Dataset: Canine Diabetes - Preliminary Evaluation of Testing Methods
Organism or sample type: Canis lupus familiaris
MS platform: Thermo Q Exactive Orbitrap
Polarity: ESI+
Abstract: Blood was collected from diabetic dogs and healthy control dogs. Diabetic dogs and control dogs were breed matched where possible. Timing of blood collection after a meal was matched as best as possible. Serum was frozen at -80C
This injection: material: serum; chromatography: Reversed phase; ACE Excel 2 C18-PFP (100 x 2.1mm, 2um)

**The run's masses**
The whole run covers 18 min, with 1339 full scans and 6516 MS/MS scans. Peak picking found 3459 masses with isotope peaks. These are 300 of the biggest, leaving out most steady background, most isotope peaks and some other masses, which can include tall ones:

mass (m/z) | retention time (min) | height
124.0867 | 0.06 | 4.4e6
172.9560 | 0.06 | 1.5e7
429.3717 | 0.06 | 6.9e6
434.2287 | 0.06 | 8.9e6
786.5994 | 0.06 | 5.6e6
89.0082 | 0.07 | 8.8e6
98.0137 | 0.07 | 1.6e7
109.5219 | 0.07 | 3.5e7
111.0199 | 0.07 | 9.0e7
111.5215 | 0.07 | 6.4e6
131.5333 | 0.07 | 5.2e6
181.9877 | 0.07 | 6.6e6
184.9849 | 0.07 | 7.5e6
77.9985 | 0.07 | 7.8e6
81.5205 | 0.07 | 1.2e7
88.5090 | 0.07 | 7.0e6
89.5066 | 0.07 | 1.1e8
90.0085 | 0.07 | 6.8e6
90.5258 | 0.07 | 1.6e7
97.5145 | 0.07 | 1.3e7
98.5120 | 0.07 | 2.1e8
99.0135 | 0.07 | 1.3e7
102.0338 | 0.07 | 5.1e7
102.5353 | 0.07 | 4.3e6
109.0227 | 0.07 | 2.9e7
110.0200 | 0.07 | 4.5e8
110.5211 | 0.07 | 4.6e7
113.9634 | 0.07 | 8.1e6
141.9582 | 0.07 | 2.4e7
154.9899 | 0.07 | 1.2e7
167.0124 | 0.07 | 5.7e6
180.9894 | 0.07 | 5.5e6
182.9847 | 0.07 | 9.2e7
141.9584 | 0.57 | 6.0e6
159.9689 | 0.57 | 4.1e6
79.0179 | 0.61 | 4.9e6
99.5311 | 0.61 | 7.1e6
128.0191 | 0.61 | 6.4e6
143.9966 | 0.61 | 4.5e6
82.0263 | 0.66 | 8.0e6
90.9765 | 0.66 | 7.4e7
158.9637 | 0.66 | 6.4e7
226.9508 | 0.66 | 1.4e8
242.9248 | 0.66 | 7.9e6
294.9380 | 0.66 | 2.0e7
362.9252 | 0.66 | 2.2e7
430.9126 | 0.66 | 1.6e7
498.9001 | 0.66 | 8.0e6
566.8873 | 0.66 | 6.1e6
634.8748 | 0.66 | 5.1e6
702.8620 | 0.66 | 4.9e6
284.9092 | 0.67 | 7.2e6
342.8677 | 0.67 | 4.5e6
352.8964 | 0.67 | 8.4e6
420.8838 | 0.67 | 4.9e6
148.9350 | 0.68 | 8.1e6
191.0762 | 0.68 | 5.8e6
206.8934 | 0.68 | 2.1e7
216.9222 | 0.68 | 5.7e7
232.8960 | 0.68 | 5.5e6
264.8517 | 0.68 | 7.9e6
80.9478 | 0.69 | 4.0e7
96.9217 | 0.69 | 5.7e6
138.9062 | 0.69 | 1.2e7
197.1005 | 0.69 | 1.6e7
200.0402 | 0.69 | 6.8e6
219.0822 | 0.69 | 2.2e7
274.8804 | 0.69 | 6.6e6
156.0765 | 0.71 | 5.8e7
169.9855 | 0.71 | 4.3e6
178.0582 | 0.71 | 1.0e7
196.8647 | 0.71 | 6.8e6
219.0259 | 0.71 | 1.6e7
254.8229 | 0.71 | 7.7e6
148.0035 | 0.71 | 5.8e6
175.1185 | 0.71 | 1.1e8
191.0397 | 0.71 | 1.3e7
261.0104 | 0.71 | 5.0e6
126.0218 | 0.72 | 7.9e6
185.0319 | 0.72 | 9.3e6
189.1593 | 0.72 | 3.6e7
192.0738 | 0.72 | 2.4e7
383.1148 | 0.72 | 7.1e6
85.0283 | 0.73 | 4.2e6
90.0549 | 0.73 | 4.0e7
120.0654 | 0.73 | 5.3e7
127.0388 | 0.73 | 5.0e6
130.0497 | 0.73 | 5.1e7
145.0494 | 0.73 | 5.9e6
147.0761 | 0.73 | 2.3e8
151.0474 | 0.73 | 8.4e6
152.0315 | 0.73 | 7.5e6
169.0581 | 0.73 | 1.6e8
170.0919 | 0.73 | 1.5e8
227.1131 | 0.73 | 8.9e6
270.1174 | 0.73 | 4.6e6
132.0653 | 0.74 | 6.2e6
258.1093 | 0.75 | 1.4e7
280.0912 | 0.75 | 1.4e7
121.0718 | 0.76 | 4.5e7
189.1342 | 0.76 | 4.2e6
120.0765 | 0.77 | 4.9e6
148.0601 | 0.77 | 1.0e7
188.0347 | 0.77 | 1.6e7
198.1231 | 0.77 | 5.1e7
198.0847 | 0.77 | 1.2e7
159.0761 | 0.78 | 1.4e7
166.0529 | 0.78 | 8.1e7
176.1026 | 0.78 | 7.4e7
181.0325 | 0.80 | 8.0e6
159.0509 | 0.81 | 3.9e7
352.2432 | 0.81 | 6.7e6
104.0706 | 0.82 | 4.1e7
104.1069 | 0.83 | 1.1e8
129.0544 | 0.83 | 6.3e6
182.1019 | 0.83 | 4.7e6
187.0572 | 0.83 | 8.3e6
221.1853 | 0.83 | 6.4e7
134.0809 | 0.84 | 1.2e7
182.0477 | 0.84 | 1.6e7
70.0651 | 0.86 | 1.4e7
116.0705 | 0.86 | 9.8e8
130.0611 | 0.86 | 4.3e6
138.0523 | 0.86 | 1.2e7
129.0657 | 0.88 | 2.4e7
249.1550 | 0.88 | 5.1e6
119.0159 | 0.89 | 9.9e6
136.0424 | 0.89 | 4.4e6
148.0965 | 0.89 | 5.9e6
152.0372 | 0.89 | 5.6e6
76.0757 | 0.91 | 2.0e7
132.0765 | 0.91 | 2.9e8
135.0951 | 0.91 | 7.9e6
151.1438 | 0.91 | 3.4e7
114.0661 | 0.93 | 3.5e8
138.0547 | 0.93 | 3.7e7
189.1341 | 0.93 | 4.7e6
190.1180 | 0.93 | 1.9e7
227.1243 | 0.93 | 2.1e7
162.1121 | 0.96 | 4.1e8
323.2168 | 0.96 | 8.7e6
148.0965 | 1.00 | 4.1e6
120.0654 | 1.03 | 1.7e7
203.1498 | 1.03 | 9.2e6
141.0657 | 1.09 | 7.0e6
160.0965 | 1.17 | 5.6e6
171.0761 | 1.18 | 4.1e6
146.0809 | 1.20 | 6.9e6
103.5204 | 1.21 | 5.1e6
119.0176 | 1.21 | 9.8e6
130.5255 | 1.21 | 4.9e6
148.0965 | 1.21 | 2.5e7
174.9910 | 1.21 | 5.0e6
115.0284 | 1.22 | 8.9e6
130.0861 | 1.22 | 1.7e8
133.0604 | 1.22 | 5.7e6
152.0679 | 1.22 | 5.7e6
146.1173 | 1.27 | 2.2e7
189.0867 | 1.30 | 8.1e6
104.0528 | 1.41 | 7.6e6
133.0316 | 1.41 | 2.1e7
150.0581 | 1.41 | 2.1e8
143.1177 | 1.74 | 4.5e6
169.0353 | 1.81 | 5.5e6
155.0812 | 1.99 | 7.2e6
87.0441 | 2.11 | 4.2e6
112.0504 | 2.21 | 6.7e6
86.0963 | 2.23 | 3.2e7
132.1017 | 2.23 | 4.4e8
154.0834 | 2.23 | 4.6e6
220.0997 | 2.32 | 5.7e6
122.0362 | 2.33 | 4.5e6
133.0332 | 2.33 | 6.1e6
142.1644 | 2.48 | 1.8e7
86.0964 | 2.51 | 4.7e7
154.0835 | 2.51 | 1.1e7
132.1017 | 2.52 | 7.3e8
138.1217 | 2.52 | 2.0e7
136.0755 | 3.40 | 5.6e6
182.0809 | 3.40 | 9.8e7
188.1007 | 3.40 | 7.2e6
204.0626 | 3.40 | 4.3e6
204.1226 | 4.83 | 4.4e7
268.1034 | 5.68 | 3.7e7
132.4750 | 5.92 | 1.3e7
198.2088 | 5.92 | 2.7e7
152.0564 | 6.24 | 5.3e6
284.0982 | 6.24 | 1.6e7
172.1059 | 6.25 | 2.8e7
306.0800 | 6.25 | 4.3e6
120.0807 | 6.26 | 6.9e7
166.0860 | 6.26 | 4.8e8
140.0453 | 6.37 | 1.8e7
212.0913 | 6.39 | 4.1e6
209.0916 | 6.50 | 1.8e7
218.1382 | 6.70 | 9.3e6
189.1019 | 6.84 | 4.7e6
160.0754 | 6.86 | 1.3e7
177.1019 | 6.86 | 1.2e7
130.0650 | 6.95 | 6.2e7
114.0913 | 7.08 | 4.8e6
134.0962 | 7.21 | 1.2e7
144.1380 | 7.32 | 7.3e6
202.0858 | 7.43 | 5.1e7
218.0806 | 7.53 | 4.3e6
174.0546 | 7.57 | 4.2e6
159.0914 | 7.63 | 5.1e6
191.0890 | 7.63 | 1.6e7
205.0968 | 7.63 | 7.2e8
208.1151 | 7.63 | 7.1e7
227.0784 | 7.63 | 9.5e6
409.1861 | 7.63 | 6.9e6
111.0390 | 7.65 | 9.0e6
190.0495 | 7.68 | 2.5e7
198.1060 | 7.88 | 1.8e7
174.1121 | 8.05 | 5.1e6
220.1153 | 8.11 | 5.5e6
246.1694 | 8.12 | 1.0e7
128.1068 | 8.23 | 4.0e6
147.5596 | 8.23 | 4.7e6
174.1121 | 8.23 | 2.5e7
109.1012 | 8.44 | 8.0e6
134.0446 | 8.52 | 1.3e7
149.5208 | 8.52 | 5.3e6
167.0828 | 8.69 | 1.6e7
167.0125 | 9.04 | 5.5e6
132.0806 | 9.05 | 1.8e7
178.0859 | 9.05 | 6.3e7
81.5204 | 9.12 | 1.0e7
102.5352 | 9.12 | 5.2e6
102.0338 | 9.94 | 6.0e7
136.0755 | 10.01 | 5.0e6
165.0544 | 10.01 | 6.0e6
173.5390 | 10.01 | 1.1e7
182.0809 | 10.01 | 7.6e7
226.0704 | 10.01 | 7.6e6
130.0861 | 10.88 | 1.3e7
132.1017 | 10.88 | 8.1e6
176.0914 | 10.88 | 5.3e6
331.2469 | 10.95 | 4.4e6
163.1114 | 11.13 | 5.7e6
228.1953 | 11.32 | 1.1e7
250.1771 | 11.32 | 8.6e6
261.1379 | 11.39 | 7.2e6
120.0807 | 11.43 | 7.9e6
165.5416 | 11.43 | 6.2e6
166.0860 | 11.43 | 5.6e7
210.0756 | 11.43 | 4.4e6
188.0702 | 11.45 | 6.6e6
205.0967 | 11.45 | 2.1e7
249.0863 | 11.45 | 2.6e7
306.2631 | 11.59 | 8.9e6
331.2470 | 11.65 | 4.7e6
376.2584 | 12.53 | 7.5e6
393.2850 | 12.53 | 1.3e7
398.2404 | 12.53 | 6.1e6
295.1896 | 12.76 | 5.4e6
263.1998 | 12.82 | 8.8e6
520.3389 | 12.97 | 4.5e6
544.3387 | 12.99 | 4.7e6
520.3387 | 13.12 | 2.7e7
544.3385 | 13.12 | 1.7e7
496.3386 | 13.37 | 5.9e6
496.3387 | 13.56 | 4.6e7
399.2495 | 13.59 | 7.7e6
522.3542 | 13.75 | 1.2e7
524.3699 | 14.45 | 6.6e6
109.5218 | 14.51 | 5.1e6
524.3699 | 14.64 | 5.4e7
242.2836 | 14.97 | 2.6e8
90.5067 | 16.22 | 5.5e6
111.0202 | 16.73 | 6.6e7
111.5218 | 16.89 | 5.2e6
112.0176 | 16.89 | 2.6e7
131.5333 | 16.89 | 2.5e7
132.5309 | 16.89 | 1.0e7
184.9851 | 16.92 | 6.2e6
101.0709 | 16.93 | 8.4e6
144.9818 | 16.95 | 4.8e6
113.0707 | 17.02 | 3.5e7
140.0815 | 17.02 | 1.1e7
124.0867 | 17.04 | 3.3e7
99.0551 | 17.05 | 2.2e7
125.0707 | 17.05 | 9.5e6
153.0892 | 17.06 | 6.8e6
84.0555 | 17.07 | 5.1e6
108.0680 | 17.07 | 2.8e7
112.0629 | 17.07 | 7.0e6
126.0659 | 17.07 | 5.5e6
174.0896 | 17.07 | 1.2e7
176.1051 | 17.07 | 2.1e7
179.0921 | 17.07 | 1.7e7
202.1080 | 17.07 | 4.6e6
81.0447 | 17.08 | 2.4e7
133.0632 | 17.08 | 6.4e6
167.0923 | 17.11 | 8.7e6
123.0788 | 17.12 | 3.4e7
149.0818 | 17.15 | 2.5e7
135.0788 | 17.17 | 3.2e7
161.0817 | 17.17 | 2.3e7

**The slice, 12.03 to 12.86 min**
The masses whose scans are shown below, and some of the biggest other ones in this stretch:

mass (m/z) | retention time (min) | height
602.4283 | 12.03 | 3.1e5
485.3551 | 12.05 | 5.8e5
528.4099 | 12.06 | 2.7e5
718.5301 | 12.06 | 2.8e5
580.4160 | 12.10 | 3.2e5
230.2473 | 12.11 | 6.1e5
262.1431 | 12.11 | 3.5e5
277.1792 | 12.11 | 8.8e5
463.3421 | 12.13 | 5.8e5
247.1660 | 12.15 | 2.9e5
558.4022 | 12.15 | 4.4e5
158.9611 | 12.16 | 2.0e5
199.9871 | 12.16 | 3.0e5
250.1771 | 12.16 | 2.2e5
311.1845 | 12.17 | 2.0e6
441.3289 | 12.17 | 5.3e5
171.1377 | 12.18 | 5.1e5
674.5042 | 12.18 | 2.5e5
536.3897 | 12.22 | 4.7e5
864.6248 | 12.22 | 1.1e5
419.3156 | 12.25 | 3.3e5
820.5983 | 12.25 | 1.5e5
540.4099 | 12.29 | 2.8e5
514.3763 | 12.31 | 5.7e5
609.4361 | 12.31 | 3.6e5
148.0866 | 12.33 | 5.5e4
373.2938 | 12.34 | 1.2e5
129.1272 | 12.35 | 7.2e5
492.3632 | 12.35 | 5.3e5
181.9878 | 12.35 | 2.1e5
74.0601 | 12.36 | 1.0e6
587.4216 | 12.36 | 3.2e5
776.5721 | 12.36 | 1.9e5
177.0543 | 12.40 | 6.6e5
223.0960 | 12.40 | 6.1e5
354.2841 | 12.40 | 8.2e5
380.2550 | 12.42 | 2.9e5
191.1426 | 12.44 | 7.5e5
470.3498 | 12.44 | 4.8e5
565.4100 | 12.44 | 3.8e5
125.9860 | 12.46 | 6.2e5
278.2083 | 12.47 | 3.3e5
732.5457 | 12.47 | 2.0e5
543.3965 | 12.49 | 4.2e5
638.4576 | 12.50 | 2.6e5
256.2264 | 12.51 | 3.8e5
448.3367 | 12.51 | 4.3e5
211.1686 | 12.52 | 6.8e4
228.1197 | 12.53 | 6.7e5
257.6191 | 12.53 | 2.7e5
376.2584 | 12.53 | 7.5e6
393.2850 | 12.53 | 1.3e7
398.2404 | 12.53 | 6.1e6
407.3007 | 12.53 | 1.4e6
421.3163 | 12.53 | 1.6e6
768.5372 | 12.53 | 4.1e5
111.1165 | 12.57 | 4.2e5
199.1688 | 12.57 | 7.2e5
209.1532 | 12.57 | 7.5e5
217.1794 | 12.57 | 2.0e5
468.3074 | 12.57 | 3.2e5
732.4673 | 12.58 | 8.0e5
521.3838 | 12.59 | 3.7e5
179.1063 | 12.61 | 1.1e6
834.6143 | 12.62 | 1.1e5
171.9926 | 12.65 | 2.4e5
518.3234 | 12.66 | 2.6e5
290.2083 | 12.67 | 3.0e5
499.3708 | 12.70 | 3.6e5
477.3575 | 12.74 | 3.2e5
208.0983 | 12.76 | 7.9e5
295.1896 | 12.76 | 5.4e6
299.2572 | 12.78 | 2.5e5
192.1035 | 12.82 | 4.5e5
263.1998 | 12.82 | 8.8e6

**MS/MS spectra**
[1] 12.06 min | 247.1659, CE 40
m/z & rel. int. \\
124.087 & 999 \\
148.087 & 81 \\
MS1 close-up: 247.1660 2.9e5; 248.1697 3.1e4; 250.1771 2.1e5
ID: Best ion formula, uncertain: C12H19N6+.
Assigned peaks: 124.087: C6H10N3+ (loss of C6H9N3) | 148.087: C8H10N3+ (loss of C4H9N3)

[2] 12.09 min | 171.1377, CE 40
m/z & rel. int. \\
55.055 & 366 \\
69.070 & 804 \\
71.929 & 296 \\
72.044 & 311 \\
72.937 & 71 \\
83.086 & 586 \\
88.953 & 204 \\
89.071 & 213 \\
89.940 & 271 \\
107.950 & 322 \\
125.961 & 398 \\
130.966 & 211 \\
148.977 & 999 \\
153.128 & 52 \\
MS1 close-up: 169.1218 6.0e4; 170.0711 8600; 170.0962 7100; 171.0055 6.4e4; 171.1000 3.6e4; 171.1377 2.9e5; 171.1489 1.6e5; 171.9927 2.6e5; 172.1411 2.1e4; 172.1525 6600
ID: Ion C10H19O2+, likely [M+H]+ of C10H18O2; structure open. Some main peaks are unassigned, so the spectrum may be mixed.

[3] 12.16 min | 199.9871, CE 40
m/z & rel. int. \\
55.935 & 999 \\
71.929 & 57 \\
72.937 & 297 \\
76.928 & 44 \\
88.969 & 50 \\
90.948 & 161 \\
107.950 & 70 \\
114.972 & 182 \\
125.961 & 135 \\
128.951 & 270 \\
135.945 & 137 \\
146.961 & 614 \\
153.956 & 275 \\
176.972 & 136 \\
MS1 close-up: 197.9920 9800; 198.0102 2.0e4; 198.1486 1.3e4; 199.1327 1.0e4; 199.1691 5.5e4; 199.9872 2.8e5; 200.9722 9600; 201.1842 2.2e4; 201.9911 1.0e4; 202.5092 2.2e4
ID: Likely inorganic or metal-containing ion.

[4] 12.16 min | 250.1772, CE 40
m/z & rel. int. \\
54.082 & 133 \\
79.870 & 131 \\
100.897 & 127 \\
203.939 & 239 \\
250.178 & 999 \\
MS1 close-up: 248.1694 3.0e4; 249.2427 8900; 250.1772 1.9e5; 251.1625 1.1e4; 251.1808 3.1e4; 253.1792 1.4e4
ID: Ion formula C13H25NNaO2+; adduct and structure open. Another ion of the same compound would help confirm this.

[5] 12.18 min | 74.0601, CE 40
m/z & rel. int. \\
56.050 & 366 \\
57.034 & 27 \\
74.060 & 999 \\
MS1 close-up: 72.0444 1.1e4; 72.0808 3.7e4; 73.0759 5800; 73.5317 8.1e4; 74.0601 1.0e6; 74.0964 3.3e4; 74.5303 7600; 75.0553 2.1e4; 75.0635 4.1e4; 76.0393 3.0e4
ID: Tentatively Aminoacetone, CC(=O)CN (C3H7NO, [M+H]+).
Assigned peaks: 56.050: C3H6N+ (loss of H2O) | 57.034: C3H5O+ (loss of NH3) | 74.060: C3H8NO+ precursor
Chance of each structure for C3H7NO [M+H]+: 52% Aminoacetone, CC(=O)CN | 48% none of these

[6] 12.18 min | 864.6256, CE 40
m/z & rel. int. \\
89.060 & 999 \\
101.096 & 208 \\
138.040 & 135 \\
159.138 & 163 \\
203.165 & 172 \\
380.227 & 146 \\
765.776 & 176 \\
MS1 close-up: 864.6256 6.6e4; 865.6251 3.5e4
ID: Unassigned.

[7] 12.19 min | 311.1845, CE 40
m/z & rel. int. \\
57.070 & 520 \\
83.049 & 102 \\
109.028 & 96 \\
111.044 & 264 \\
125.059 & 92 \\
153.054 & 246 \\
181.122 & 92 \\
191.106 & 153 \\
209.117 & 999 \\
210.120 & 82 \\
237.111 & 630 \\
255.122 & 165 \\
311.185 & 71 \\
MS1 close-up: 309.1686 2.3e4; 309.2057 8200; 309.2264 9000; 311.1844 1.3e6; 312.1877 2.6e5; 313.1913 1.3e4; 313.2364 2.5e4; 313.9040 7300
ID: Ion formula C17H27O5+; adduct and structure open.
Assigned peaks: 57.070: C4H9+ | 83.049: C5H7O+ | 109.028: C6H5O2+ | 111.044: C6H7O2+ | 125.059: C7H9O2+ (loss of C10H18O3) | 153.054: C8H9O3+ (loss of C9H18O2) | 181.122: C11H17O2+ (loss of C6H10O3) | 191.106: C12H15O2+ (loss of C5H12O3) | 209.117: C12H17O3+ (loss of C5H10O2) | 237.111: C13H17O4+ (loss of C4H10O) | 255.122: C13H19O5+ (loss of C4H8) | 311.185: C17H27O5+ precursor

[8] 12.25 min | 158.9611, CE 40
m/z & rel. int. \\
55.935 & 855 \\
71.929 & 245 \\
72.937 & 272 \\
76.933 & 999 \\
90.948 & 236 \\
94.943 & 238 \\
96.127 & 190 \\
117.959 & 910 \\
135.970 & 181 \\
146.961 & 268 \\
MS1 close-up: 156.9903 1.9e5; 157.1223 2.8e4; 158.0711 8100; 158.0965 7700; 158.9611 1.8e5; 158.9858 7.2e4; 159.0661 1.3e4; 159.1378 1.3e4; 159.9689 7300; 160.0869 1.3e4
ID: Likely inorganic or metal-containing ion.

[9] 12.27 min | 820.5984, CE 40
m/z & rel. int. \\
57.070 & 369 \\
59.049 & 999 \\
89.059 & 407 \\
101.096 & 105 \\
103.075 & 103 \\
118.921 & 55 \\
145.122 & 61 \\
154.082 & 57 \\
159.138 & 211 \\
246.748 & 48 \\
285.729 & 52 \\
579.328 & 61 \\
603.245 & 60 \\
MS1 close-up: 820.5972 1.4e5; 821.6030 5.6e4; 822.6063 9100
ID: Best ion formula, uncertain: C40H86NO15+.
Assigned peaks: 57.070: C4H9+ | 59.049: C3H7O+ | 89.059: C4H9O2+ | 101.096: C6H13O+ | 103.075: C5H11O2+ | 145.122: C8H17O2+ | 159.138: C9H19O2+

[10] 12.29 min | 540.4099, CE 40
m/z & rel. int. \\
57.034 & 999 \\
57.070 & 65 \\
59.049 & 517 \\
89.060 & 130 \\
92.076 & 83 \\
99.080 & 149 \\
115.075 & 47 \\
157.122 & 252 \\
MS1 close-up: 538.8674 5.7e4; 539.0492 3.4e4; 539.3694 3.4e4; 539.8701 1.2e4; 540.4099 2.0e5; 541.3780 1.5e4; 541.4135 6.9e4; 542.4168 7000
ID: Ion C27H58NO9+, likely [M+NH4]+ of C27H54O9; structure open. Likely class: Organooxygen compounds. This scan alone may not settle the call.
Assigned peaks: 57.034: C3H5O+ | 57.070: C4H9+ | 59.049: C3H7O+ | 89.060: C4H9O2+ | 99.080: C6H11O+ | 115.075: C6H11O2+ | 157.122: C9H17O2+
Chance of each structure for C27H54O9 [M+NH4]+: 16% C=CCOCC(C)OCC(C)OCC(C)OCC(C)OCC(C)OCC(C)OCC(C)OCC(C)O (in silico) | 84% none of these

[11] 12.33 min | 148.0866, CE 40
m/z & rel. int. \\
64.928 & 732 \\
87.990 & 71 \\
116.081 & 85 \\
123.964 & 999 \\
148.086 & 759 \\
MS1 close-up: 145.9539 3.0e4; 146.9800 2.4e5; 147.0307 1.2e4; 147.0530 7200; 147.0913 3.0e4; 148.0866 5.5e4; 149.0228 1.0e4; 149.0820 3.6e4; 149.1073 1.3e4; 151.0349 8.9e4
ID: Likely inorganic or metal-containing ion. This scan alone may not settle the call.

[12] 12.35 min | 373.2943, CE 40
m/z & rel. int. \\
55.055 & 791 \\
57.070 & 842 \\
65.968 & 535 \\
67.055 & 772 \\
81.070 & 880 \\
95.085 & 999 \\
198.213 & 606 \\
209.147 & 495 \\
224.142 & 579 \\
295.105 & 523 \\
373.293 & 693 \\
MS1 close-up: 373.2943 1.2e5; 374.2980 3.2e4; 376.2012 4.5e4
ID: Best ion formula, uncertain: C21H41O5+.
Assigned peaks: 55.055: C4H7+ | 57.070: C4H9+ | 67.055: C5H7+ | 81.070: C6H9+ | 95.085: C7H11+ | 373.293: C21H41O5+ precursor

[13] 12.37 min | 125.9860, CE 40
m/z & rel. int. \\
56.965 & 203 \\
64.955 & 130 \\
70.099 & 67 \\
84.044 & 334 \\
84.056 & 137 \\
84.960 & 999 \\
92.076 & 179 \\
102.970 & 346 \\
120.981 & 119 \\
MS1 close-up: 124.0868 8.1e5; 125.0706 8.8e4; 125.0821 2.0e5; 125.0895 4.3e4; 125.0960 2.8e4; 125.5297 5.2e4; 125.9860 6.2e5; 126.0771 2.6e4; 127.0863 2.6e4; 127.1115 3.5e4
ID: Probably not a sample metabolite as such: calcium adduct ion, CaC3H4NO2+.

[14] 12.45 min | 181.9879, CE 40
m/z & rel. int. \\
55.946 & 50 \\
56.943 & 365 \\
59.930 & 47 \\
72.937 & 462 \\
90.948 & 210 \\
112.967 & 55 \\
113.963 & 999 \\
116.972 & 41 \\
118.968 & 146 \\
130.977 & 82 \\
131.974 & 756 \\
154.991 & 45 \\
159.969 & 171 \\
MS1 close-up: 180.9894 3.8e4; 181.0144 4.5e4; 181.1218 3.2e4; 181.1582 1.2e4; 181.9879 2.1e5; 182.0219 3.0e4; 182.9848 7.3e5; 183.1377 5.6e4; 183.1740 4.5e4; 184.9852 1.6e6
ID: Likely inorganic or metal-containing ion.

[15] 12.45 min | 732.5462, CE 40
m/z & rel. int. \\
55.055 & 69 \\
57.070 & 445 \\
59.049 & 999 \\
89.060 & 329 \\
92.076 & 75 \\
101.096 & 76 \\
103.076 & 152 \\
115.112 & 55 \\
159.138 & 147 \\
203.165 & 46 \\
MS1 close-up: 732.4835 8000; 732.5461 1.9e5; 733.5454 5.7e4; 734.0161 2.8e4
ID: Ion C36H78NO13+, likely [M+NH4]+ of C36H74O13; structure open. Likely class: Organooxygen compounds.
Assigned peaks: 55.055: C4H7+ | 57.070: C4H9+ | 59.049: C3H7O+ | 89.060: C4H9O2+ | 101.096: C6H13O+ | 103.076: C5H11O2+ | 115.112: C7H15O+ | 159.138: C9H19O2+

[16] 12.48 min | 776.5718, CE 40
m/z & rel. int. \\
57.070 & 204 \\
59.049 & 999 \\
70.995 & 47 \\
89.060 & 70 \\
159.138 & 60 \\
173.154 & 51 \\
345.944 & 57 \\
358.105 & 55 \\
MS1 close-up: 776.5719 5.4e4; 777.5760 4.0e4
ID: Ion C38H82NO14+, likely [M+NH4]+ of C38H78O14; structure open. This scan alone may not settle the call.
Assigned peaks: 57.070: C4H9+ | 59.049: C3H7O+ | 89.060: C4H9O2+ | 159.138: C9H19O2+ | 173.154: C10H21O2+

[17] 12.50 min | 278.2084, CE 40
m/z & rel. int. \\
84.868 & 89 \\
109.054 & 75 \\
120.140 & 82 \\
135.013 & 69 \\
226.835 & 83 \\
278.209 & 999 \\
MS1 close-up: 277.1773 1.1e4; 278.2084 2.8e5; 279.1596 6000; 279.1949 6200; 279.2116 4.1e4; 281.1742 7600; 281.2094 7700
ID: Ion formula C15H29NNaO2+; adduct and structure open. Another ion of the same compound would help confirm this.

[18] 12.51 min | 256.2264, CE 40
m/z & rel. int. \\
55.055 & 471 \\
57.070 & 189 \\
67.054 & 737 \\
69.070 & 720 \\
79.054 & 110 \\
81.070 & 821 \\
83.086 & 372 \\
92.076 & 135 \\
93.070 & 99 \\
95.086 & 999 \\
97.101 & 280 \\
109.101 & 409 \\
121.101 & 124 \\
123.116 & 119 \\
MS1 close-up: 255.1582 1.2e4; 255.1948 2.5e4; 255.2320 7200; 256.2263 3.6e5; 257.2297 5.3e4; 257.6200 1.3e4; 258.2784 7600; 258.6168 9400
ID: Ion C15H30NO2+, likely [M+NH4]+ of C15H26O2; structure open.
Assigned peaks: 55.055: C4H7+ | 57.070: C4H9+ (loss of C11H21NO2) | 67.054: C5H7+ (loss of C10H23NO2) | 69.070: C5H9+ (loss of C10H21NO2) | 79.054: C6H7+ | 81.070: C6H9+ (loss of C9H21NO2) | 83.086: C6H11+ (loss of C9H19NO2) | 93.070: C7H9+ | 95.086: C7H11+ (loss of C8H19NO2) | 97.101: C7H13+ (loss of C8H17NO2) | 109.101: C8H13+ (loss of C7H17NO2) | 121.101: C9H13+ | 123.116: C9H15+ (loss of C6H15NO2)

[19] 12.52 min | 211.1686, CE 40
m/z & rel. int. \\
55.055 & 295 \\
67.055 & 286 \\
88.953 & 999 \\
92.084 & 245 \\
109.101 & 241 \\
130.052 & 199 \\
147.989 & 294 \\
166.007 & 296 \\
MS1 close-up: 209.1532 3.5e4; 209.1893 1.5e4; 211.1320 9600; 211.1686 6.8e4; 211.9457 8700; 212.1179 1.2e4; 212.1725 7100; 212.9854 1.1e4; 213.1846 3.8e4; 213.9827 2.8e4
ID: Ion formula C13H23O2+; adduct and structure open. This scan alone may not settle the call. Some main peaks are unassigned, so the spectrum may be mixed.

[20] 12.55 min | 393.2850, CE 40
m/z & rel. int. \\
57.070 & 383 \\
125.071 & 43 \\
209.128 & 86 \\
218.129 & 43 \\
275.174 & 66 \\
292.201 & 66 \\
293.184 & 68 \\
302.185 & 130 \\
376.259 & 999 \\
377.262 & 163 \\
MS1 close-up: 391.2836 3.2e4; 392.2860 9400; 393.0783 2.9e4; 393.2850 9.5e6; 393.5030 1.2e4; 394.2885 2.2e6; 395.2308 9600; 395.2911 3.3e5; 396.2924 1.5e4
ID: Tentatively CC(C)(C)C(=O)Nc1cc(NC(=O)C(C)(C)C)cc(NC(=O)C(C)(C)C)c1 (C21H33N3O3, [M+NH4]+). Likely class: Benzene and substituted derivatives.
Assigned peaks: 57.070: C4H9+ | 125.071: C6H9N2O+ | 209.128: C11H17N2O2+ (loss of C10H20N2O) | 218.129: C12H16N3O+ (loss of C9H21NO2) | 292.201: C16H26N3O2+ (loss of C5H11NO) | 376.259: C21H34N3O3+ (loss of NH3)
Chance of each structure for C21H33N3O3 [M+NH4]+: 64% CC(C)(C)C(=O)Nc1cc(NC(=O)C(C)(C)C)cc(NC(=O)C(C)(C)C)c1 | 5% N-[3,5-bis(2-methylbutanoylamino)phenyl]-2-methylbutanamide, CCC(C)C(=O)Nc1cc(NC(=O)C(C)CC)cc(NC(=O)C(C)CC)c1 | 31% none of these

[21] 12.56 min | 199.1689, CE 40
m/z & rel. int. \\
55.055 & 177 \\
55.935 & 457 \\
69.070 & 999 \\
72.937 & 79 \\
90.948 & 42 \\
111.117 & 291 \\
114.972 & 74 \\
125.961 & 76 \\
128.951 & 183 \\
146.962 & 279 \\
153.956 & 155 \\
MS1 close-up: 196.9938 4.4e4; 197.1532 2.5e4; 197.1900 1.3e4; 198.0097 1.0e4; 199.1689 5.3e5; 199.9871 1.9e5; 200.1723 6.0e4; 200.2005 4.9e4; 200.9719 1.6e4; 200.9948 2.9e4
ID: Ion C12H23O2+, likely [M+H]+ of C12H22O2; structure open.
Assigned peaks: 55.055: C4H7+ (loss of C8H16O2) | 69.070: C5H9+ (loss of C7H14O2) | 111.117: C8H15+ (loss of C4H8O2)

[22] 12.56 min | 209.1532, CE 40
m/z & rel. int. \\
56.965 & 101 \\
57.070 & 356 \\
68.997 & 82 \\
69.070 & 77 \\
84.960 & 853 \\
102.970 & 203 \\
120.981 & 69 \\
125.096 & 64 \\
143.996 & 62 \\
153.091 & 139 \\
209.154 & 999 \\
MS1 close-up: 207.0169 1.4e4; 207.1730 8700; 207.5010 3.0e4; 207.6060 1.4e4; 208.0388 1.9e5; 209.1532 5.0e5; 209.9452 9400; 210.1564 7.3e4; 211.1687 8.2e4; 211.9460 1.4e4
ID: Best ion formula, uncertain: C13H21O2+. This scan alone may not settle the call.

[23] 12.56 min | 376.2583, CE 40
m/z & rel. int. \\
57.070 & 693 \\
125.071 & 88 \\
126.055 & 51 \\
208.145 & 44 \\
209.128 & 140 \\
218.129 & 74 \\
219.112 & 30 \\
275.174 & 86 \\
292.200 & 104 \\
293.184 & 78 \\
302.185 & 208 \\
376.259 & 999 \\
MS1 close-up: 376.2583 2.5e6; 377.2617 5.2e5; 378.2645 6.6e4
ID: Appears at about the same time as scan 20, and together they fit one molecule, C21H33N3O3, as [M+NH4]+ there and [M+H]+ here. So this ion is probably C21H34N3O3+.
Assigned peaks: 57.070: C4H9+ | 125.071: C6H9N2O+ | 126.055: C6H8NO2+ | 208.145: C11H18N3O+ (loss of C10H16O2) | 209.128: C11H17N2O2+ (loss of C10H17NO) | 218.129: C12H16N3O+ (loss of C9H18O2) | 219.112: C12H15N2O2+ (loss of C9H19NO) | 302.185: C17H24N3O2+ (loss of C4H10O) | 376.259: C21H34N3O3+ precursor

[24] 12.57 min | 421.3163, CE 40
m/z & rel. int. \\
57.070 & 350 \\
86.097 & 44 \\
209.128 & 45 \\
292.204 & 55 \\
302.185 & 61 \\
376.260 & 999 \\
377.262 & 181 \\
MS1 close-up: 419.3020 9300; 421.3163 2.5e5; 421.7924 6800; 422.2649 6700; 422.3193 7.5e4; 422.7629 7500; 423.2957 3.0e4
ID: Best ion formula, uncertain: C23H41N4O3+.
Assigned peaks: 57.070: C4H9+ | 86.097: C5H12N+ | 209.128: C11H17N2O2+ | 376.260: C21H34N3O3+ (loss of C2H7N)

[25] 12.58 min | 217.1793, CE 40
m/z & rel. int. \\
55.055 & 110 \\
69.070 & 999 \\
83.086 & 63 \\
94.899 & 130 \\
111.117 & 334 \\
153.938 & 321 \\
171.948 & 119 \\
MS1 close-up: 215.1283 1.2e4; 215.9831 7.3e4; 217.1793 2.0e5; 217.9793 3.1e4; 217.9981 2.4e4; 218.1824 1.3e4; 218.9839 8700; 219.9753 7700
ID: Ion C12H25O3+, likely [M+H]+ of C12H24O3; structure open.
Assigned peaks: 55.055: C4H7+ (loss of C8H18O3) | 69.070: C5H9+ (loss of C7H16O3) | 83.086: C6H11+ (loss of C6H14O3) | 111.117: C8H15+ (loss of C4H10O3)

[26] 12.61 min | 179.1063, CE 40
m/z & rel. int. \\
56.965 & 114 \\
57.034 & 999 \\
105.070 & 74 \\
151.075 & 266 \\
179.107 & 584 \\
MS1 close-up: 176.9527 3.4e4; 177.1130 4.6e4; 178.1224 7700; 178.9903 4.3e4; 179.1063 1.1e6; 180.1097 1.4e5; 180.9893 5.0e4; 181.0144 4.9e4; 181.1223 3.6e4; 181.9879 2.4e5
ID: Ion formula C11H15O2+; adduct and structure open.
Assigned peaks: 57.034: C3H5O+ (loss of C8H10O) | 105.070: C8H9+ (loss of C3H6O2) | 151.075: C9H11O2+ (loss of C2H4) | 179.107: C11H15O2+ precursor

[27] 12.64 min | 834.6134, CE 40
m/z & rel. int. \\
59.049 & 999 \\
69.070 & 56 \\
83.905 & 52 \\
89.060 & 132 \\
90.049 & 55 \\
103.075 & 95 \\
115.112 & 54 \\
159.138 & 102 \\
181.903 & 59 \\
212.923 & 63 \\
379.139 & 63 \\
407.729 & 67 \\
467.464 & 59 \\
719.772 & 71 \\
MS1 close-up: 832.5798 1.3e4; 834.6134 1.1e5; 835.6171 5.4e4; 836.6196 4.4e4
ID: Unassigned.

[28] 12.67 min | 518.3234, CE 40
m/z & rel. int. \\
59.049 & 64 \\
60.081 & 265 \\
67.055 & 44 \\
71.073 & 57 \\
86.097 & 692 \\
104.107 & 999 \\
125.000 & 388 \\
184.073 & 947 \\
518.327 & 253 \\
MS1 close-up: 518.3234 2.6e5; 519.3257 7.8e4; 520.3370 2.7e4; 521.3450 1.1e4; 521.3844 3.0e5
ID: LPC 18:3, C26H48NO7P, [M+H]+; lysophosphatidylcholine by its class-specific fragments.
Assigned peaks: 59.049: C3H7O+ | 60.081: C3H10N+ | 67.055: C5H7+ | 86.097: C5H12N+ | 104.107: C5H14NO+ | 125.000: C2H6O4P+ | 184.073: C5H15NO4P+ | 518.327: C26H49NO7P+ precursor

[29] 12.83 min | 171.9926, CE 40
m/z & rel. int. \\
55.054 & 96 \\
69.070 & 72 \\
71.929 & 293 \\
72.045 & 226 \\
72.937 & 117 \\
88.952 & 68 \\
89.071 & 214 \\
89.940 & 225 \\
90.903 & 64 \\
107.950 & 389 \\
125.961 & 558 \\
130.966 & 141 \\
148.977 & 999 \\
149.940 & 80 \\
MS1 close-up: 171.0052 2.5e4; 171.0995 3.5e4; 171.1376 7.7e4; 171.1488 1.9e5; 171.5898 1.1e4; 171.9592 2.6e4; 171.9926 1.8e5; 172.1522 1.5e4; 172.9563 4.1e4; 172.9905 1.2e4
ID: Likely inorganic or metal-containing ion.

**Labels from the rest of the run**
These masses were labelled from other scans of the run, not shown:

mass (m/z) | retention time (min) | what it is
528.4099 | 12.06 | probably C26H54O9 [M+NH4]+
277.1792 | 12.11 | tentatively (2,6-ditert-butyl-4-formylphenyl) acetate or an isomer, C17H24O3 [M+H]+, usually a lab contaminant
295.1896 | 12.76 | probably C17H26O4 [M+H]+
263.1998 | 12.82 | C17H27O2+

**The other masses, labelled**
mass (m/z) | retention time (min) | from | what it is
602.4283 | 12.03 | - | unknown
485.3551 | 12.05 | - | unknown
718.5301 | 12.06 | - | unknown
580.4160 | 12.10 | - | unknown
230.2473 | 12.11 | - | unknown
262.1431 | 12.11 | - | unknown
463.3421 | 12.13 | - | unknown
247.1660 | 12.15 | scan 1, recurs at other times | tentatively C12H19N6+ (perhaps background, or a peak's tail)
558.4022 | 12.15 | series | likely a PEG-type polymer or detergent, one of a series 44.026 Da apart in neutral mass
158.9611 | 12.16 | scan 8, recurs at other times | probably an inorganic or metal-containing ion (perhaps background, or a peak's tail)
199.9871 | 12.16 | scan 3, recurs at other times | probably an inorganic or metal-containing ion (perhaps background, or a peak's tail)
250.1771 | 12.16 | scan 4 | probably C13H25NNaO2+
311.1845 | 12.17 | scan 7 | C17H27O5+
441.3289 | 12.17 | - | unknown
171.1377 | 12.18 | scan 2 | probably C10H18O2 [M+H]+ (the spectrum may be mixed)
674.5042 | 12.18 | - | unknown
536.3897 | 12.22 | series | likely a PEG-type polymer or detergent, one of a series 44.026 Da apart in neutral mass
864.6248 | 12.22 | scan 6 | unknown
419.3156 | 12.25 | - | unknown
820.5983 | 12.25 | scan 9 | tentatively C40H86NO15+
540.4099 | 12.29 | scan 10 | probably C27H54O9 [M+NH4]+
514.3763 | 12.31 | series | likely a PEG-type polymer or detergent, one of a series 44.026 Da apart in neutral mass
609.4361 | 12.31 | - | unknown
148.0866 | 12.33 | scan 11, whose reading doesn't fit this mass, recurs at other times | unknown (perhaps background, or a peak's tail)
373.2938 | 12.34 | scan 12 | tentatively C21H41O5+
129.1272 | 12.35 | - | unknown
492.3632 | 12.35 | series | likely a PEG-type polymer or detergent, one of a series 44.026 Da apart in neutral mass
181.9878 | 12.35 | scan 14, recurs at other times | probably an inorganic or metal-containing ion (perhaps background, or a peak's tail)
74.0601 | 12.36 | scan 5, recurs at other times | tentatively Aminoacetone, C3H7NO [M+H]+ (perhaps background, or a peak's tail)
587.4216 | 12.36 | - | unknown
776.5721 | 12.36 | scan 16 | probably C38H78O14 [M+NH4]+
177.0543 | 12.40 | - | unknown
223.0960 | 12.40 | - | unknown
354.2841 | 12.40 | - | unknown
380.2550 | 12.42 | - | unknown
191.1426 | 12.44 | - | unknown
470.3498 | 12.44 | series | likely a PEG-type polymer or detergent, one of a series 44.026 Da apart in neutral mass
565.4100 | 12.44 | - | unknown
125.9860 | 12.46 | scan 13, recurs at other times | probably a calcium adduct ion (perhaps background, or a peak's tail)
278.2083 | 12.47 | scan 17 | probably C15H29NNaO2+
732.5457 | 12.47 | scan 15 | probably C36H74O13 [M+NH4]+
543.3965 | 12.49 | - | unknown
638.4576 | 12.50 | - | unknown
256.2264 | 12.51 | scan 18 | probably C15H26O2 [M+NH4]+
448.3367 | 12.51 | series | likely a PEG-type polymer or detergent, one of a series 44.026 Da apart in neutral mass
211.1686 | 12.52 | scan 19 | probably C13H23O2+ (the spectrum may be mixed)
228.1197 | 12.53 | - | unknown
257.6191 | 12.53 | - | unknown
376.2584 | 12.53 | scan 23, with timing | probably [M+H]+ of the molecule that gives 393.2850 (C21H33N3O3), usually a lab contaminant
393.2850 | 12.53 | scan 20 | tentatively CC(C)(C)C(=O)Nc1cc(NC(=O)C(C)(C)C)cc(NC(=O)C(C)(C)C)c1, C21H33N3O3 [M+NH4]+, usually a lab contaminant
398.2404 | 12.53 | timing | probably [M+Na]+ of the molecule that gives 393.2850 (C21H33N3O3), usually a lab contaminant
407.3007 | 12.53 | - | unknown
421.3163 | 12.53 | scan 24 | tentatively C23H41N4O3+
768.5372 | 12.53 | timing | probably [2M+NH4]+ of the molecule that gives 393.2850 (C21H33N3O3), usually a lab contaminant
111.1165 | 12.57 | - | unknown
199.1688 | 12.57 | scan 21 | probably C12H22O2 [M+H]+
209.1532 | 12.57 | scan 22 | tentatively C13H21O2+
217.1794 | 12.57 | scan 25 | probably C12H24O3 [M+H]+
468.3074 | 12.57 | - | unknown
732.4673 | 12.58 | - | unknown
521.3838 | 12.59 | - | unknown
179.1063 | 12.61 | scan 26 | C11H15O2+
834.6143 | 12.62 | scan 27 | unknown
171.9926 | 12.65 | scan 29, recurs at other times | probably an inorganic or metal-containing ion (perhaps background, or a peak's tail)
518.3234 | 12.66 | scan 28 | LPC 18:3, C26H48NO7P [M+H]+
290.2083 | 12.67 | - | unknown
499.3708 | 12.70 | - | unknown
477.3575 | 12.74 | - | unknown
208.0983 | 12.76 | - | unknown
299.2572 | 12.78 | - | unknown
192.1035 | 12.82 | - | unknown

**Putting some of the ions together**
- At 12.53 min, 4 masses probably come from one molecule, tentatively CC(C)(C)C(=O)Nc1cc(NC(=O)C(C)(C)C)cc(NC(=O)C(C)(C)C)c1 (C21H33N3O3), usually a lab contaminant: 393.2850 [M+NH4]+, 376.2584 [M+H]+, 398.2404 [M+Na]+ and 768.5372 [2M+NH4]+.